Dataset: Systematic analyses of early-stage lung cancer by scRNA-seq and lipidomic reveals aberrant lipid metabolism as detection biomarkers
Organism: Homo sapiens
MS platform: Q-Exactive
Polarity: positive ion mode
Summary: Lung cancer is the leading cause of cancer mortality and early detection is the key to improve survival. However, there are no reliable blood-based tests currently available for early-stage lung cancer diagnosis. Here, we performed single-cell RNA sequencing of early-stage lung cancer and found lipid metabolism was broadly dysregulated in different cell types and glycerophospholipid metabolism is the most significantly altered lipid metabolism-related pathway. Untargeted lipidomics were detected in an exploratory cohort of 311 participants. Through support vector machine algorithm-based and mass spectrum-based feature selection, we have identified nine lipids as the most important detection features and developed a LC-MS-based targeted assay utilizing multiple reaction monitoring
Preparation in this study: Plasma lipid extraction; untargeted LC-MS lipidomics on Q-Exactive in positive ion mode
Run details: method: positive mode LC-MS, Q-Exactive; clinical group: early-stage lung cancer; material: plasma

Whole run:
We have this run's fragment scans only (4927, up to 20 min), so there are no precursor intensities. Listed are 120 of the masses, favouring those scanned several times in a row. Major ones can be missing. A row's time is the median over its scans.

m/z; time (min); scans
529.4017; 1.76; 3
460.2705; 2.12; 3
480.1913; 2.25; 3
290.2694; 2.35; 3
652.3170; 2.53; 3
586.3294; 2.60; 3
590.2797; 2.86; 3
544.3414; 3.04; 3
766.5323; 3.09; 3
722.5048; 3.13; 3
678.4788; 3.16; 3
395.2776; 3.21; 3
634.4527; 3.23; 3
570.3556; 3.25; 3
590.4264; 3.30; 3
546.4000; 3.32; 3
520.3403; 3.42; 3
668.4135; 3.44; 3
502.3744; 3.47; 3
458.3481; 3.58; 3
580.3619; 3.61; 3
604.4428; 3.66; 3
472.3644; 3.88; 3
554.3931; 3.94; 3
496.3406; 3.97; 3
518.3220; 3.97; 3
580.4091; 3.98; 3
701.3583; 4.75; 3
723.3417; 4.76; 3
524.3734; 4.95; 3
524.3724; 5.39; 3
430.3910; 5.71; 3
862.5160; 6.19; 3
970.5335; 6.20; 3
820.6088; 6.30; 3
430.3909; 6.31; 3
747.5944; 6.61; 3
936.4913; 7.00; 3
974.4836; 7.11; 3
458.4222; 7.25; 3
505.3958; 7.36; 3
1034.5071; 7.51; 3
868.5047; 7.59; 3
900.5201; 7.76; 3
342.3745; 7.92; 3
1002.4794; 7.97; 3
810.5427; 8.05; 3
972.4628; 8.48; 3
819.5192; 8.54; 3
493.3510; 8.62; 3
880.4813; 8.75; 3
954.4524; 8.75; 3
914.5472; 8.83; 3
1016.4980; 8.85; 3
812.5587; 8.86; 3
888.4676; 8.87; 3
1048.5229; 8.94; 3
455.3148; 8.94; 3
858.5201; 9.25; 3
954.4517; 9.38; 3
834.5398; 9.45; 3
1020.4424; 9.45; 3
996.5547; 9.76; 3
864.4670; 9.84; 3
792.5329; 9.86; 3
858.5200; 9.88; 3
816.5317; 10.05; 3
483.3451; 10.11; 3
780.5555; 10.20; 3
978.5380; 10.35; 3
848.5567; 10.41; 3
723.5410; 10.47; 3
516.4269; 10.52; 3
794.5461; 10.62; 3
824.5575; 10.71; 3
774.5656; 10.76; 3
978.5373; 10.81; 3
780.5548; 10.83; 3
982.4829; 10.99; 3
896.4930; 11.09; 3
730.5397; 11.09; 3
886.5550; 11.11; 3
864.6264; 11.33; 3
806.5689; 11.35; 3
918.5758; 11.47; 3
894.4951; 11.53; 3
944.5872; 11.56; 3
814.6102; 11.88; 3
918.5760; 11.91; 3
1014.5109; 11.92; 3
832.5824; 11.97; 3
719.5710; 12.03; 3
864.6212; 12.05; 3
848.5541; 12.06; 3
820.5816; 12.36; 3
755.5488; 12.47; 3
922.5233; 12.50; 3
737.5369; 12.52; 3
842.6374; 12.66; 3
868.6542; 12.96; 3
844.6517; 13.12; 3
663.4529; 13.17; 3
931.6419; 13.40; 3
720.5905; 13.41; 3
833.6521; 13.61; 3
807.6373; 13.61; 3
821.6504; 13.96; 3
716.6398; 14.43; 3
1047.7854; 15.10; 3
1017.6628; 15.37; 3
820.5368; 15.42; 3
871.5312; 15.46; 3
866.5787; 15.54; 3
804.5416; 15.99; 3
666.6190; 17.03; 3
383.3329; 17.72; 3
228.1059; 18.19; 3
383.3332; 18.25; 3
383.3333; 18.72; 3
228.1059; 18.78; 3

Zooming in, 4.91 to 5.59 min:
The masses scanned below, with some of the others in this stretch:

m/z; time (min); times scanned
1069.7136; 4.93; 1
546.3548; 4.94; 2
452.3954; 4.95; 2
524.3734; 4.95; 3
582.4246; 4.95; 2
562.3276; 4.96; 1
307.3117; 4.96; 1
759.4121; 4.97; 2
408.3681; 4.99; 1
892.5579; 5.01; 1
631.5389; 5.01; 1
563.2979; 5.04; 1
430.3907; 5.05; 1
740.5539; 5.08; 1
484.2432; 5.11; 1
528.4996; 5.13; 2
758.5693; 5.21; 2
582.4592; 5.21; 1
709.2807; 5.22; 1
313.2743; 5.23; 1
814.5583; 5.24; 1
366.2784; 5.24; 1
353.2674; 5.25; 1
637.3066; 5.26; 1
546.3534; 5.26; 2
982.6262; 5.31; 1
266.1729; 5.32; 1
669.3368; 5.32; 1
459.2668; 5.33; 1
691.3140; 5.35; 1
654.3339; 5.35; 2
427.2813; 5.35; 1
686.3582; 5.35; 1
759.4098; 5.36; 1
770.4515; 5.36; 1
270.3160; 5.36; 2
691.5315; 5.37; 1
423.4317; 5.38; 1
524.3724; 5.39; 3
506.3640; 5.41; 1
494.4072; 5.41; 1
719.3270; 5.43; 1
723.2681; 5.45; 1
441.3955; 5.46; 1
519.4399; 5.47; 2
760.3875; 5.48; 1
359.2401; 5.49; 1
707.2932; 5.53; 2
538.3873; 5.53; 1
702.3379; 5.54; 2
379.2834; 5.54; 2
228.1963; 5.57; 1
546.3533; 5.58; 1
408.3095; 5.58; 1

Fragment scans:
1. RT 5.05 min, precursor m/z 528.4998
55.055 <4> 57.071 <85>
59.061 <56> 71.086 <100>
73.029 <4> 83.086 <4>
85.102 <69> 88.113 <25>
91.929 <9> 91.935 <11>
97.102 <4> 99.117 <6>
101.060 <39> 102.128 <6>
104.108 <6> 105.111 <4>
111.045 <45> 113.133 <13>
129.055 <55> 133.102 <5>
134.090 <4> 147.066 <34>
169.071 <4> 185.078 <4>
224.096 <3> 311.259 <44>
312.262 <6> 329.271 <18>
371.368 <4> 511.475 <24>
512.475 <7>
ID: The ion is C32H66NO4+.
Assigned peaks:
55.055 C4H7+
57.071 C4H9+
71.086 C5H11+
73.029 C3H5O2+
85.102 C6H13+
97.102 C7H13+
99.117 C7H15+
101.060 C5H9O2+
111.045 C6H7O2+
113.133 C8H17+
129.055 C6H9O3+
133.102 C10H13+
147.066 C6H11O4+
329.271 C19H37O4+
511.475 C32H63O4+ (loss of NH3)
512.475 C31H62NO4+ (loss of CH4)

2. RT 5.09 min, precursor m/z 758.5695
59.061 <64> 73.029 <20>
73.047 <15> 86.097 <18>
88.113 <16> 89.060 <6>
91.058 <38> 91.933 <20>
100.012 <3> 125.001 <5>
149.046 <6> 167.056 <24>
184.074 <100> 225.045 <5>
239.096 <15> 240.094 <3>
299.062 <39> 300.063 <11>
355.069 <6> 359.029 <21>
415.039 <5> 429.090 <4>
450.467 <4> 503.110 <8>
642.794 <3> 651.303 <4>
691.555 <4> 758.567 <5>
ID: PC 34:2, C42H80NO8P, [M+H]+; phosphatidylcholine by its class-specific fragments.
Assigned peaks:
73.029 C3H5O2+
86.097 C5H12N+
88.113 C5H14N+
125.001 C2H6O4P+
149.046 C5H9O5+
184.074 C5H15NO4P+
758.567 C42H81NO8P+ precursor

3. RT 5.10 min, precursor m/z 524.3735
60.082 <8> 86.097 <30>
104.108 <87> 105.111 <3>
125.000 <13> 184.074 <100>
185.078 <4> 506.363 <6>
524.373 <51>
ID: LPC 18:0, C26H54NO7P, [M+H]+; lysophosphatidylcholine by its class-specific fragments.
Assigned peaks:
60.082 C3H10N+
86.097 C5H12N+
104.108 C5H14NO+
125.000 C2H6O4P+
184.074 C5H15NO4P+
506.363 C26H53NO6P+ (loss of H2O)
524.373 C26H55NO7P+ precursor

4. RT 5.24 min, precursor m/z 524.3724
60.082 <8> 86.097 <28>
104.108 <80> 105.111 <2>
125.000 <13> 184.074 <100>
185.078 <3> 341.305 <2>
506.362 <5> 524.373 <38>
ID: LPC 18:0, C26H54NO7P, [M+H]+; lysophosphatidylcholine by its class-specific fragments.
Assigned peaks:
60.082 C3H10N+
86.097 C5H12N+
104.108 C5H14NO+
125.000 C2H6O4P+
184.074 C5H15NO4P+
506.362 C26H53NO6P+ (loss of H2O)
524.373 C26H55NO7P+ precursor

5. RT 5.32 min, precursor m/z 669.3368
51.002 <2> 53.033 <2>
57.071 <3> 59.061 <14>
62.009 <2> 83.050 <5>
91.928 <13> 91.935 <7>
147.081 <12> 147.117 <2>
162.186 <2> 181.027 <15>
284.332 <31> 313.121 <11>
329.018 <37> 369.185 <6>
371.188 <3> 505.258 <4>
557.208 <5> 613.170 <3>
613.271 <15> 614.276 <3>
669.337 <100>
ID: Ion formula probably C34H55O9P2+. This scan alone may not settle the call.

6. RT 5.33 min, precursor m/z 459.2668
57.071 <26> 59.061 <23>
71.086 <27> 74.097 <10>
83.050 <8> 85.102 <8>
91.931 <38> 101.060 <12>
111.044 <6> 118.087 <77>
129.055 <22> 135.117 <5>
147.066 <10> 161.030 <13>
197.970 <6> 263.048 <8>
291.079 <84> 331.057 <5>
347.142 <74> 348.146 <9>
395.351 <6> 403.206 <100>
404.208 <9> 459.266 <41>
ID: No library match. Formula candidates: C20H40N2NaO8+, score 0.09. Precursor loses C4H8 to 403.206. By mass alone: 118.087 C5H12NO2+, 85.102 C6H13+, 74.097 C4H12N+, 71.086 C5H11+, 59.061 C2H7N2+, 57.071 C4H9+.

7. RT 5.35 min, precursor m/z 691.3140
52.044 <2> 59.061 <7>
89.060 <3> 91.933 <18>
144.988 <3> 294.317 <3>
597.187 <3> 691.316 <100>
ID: Ion formula probably C34H54NaO9P2+. This ion alone may not settle the call.

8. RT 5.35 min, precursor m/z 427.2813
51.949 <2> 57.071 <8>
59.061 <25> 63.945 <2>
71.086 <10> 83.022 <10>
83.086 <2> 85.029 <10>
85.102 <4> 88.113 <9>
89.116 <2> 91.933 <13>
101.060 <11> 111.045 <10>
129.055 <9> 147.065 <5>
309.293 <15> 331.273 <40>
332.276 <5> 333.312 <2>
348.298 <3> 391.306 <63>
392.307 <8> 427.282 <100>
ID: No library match. Formula: undetermined. Precursor loses HCl to 391.306. By mass alone: 88.113 C5H14N+, 85.102 C6H13+, 85.029 C4H5O2+, 71.086 C5H11+, 59.061 C2H7N2+, 57.071 C4H9+.

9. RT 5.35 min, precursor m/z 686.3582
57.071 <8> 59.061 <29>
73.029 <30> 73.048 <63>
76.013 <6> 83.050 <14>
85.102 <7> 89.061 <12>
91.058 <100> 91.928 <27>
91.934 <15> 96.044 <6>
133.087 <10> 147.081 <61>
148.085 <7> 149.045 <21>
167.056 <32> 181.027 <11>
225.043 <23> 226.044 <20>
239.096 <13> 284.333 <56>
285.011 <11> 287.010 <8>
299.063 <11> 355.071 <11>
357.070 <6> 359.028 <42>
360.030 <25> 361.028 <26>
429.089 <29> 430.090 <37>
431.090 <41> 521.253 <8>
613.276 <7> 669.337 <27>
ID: Ion formula probably C34H58NO9P2+. This scan alone may not settle the call.
Assigned peaks:
57.071 C4H9+
73.029 C3H5O2+
83.050 C5H7O+
85.102 C6H13+
147.081 C10H11O+
149.045 C5H9O5+
167.056 C5H11O6+
181.027 C5H10O5P+
239.096 C9H21O3P2+
284.333 C19H42N+
429.089 C18H23O8P2+
521.253 C31H38O5P+
613.276 C30H47O9P2+ (loss of C4H11N)
669.337 C34H55O9P2+ (loss of NH3)

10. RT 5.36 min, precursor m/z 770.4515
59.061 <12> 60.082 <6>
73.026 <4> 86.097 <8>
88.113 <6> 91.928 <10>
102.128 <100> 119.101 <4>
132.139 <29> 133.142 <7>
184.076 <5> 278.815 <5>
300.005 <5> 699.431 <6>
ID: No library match. Formula: undetermined. By mass alone: 132.139 C7H18NO+, 102.128 C6H16N+, 88.113 C5H14N+, 86.097 C5H12N+, 60.082 C3H10N+, 59.061 C2H7N2+.

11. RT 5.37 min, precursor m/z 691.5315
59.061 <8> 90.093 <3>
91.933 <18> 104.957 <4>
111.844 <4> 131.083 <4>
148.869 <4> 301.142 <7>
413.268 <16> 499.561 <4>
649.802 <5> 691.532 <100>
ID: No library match. Formula: undetermined. By mass alone: 90.093 C4H12NO+, 59.061 C2H7N2+.

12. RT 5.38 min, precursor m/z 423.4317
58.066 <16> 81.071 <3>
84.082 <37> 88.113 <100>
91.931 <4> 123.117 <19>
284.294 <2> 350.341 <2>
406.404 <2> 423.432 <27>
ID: Likely N-(2,2,6,6-tetramethylpiperidin-4-yl)octadecanamide, CCCCCCCCCCCCCCCCCC(=O)NC1CC(C)(C)NC(C)(C)C1 or a close isomer (C27H54N2O, [M+H]+).
Assigned peaks:
58.066 C3H8N+
84.082 C5H10N+
88.113 C5H14N+
123.117 C9H15+
423.432 C27H55N2O+ precursor

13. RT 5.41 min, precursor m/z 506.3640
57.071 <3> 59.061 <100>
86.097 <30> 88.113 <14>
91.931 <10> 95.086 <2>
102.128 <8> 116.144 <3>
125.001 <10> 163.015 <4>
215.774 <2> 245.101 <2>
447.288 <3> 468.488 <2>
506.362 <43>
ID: Elutes with scan 4, and together they fit one molecule, C26H54NO7P, as [M+H]+ there and [M+H-H2O]+ here. The ion is then C26H53NO6P+.

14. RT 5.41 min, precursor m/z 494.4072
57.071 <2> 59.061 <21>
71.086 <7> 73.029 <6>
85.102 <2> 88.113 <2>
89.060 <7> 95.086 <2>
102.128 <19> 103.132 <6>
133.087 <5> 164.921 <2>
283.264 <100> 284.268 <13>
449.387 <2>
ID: Ion formula probably C26H56NO7+. Much of the strong signal is not assigned to this ion.

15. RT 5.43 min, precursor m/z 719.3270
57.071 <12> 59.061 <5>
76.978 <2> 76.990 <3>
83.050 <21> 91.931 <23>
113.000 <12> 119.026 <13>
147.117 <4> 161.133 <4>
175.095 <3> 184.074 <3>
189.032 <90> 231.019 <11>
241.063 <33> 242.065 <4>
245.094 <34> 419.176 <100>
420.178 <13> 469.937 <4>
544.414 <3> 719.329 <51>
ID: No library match. Formula: undetermined. By mass alone: 59.061 C2H7N2+, 57.071 C4H9+.

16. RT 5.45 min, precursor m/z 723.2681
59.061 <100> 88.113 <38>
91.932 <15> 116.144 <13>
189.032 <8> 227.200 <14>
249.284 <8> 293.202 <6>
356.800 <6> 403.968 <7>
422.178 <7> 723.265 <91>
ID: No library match. Formula: undetermined. By mass alone: 116.144 C7H18N+, 88.113 C5H14N+, 59.061 C2H7N2+.

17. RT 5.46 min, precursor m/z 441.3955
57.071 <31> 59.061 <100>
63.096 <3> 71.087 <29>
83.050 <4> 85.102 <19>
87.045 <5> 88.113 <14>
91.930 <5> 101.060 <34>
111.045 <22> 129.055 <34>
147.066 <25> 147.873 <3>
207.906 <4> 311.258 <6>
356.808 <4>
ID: C27H53O4+; most likely C27H52O4 as [M+H]+. No structure assigned.
Candidates for C27H52O4 [M+H]+, with the chance of each:
CCCCCCCCCCCCCOC(=O)CCCCC(=O)OCCCCCCCC (in silico), p=14%
other, p=86%
Assigned peaks:
57.071 C4H9+
71.087 C5H11+
83.050 C5H7O+
85.102 C6H13+
87.045 C4H7O2+
101.060 C5H9O2+
111.045 C6H7O2+
129.055 C6H9O3+
147.066 C6H11O4+
311.258 C19H35O3+

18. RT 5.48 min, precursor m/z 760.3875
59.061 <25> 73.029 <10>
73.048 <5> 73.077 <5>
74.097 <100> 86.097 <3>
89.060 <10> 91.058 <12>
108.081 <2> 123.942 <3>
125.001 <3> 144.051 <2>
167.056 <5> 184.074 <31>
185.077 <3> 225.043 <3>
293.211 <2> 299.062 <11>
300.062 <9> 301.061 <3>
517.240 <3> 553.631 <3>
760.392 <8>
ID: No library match. Formula: undetermined. By mass alone: 89.060 C4H9O2+, 74.097 C4H12N+, 73.029 C3H5O2+, 59.061 C2H7N2+.

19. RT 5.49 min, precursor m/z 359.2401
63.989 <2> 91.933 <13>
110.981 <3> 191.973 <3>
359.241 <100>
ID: The ion is C17H36NaO6+. This ion alone may not settle the call.

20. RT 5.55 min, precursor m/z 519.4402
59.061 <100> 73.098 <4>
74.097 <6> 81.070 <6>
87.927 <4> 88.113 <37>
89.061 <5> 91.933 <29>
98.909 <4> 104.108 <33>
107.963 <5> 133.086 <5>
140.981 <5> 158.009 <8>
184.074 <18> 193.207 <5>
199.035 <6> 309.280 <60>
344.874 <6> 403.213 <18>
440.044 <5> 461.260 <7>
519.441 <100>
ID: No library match. Formula: undetermined. By mass alone: 104.108 C5H14NO+, 89.061 C4H9O2+, 88.113 C5H14N+, 81.070 C6H9+, 74.097 C4H12N+, 59.061 C2H7N2+. Possible markers: 104.108 (choline).

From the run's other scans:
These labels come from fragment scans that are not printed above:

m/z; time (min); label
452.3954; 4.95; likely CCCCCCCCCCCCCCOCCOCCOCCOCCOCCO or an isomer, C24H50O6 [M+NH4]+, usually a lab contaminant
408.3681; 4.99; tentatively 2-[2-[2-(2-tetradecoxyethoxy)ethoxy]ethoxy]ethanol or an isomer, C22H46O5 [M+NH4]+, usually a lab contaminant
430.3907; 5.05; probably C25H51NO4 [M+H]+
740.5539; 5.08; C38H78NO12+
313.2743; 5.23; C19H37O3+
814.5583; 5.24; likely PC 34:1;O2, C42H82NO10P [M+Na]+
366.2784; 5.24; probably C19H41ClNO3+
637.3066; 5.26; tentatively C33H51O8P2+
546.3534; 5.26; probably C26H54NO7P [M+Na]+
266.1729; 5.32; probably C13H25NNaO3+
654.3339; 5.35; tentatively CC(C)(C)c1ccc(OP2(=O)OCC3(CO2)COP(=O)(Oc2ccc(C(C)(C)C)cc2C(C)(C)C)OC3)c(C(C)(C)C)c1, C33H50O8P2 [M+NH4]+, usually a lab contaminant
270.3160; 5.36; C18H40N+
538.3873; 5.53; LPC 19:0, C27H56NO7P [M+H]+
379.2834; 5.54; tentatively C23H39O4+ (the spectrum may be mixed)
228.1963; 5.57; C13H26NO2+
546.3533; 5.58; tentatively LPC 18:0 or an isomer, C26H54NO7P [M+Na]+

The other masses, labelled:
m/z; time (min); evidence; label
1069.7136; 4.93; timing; probably [2M+Na]+ of the molecule that gives 524.3734 (LPC 18:0)
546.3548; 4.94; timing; probably [M+Na]+ of the molecule that gives 524.3734 (LPC 18:0)
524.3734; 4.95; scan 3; LPC 18:0, C26H54NO7P [M+H]+
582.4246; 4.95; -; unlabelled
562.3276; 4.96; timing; probably [M+K]+ of the molecule that gives 524.3734 (LPC 18:0)
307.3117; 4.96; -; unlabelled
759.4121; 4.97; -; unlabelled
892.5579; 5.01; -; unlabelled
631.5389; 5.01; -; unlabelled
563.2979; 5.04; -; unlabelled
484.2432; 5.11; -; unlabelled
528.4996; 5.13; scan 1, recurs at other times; C32H66NO4+ (perhaps background, or a peak's tail)
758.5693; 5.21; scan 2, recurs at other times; PC 34:2, C42H80NO8P [M+H]+ (perhaps background, or a peak's tail)
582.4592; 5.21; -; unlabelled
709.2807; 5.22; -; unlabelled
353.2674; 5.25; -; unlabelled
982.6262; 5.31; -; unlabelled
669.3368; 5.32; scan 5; tentatively C34H55O9P2+
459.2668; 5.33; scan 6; unlabelled
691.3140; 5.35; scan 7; tentatively C34H54NaO9P2+
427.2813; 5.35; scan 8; unlabelled
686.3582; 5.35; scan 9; tentatively C34H58NO9P2+
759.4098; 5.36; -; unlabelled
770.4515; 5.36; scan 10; unlabelled
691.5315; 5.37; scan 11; unlabelled
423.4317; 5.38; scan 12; likely N-(2,2,6,6-tetramethylpiperidin-4-yl)octadecanamide or an isomer, C27H54N2O [M+H]+, usually a lab contaminant
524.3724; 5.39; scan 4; LPC 18:0, C26H54NO7P [M+H]+
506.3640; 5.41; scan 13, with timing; probably [M+H-H2O]+ of the molecule that gives 524.3724 (LPC 18:0)
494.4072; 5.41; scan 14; tentatively C26H56NO7+ (the spectrum may be mixed)
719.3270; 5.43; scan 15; unlabelled
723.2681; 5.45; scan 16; unlabelled
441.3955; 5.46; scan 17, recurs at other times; probably C27H52O4 [M+H]+ (perhaps background, or a peak's tail)
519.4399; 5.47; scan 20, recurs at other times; unlabelled (perhaps background, or a peak's tail)
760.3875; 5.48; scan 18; unlabelled
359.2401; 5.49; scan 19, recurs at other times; probably C17H36NaO6+ (perhaps background, or a peak's tail)
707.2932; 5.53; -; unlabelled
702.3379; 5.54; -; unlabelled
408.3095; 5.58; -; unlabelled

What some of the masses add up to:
- At 4.95 min, 4 masses probably come from one molecule, LPC 18:0 (C26H54NO7P): 524.3734 [M+H]+, 546.3548 [M+Na]+, 562.3276 [M+K]+ and 1069.7136 [2M+Na]+.
- At 5.39 min, 2 masses probably come from one molecule, LPC 18:0 (C26H54NO7P): 524.3724 [M+H]+ and 506.3640 [M+H-H2O]+.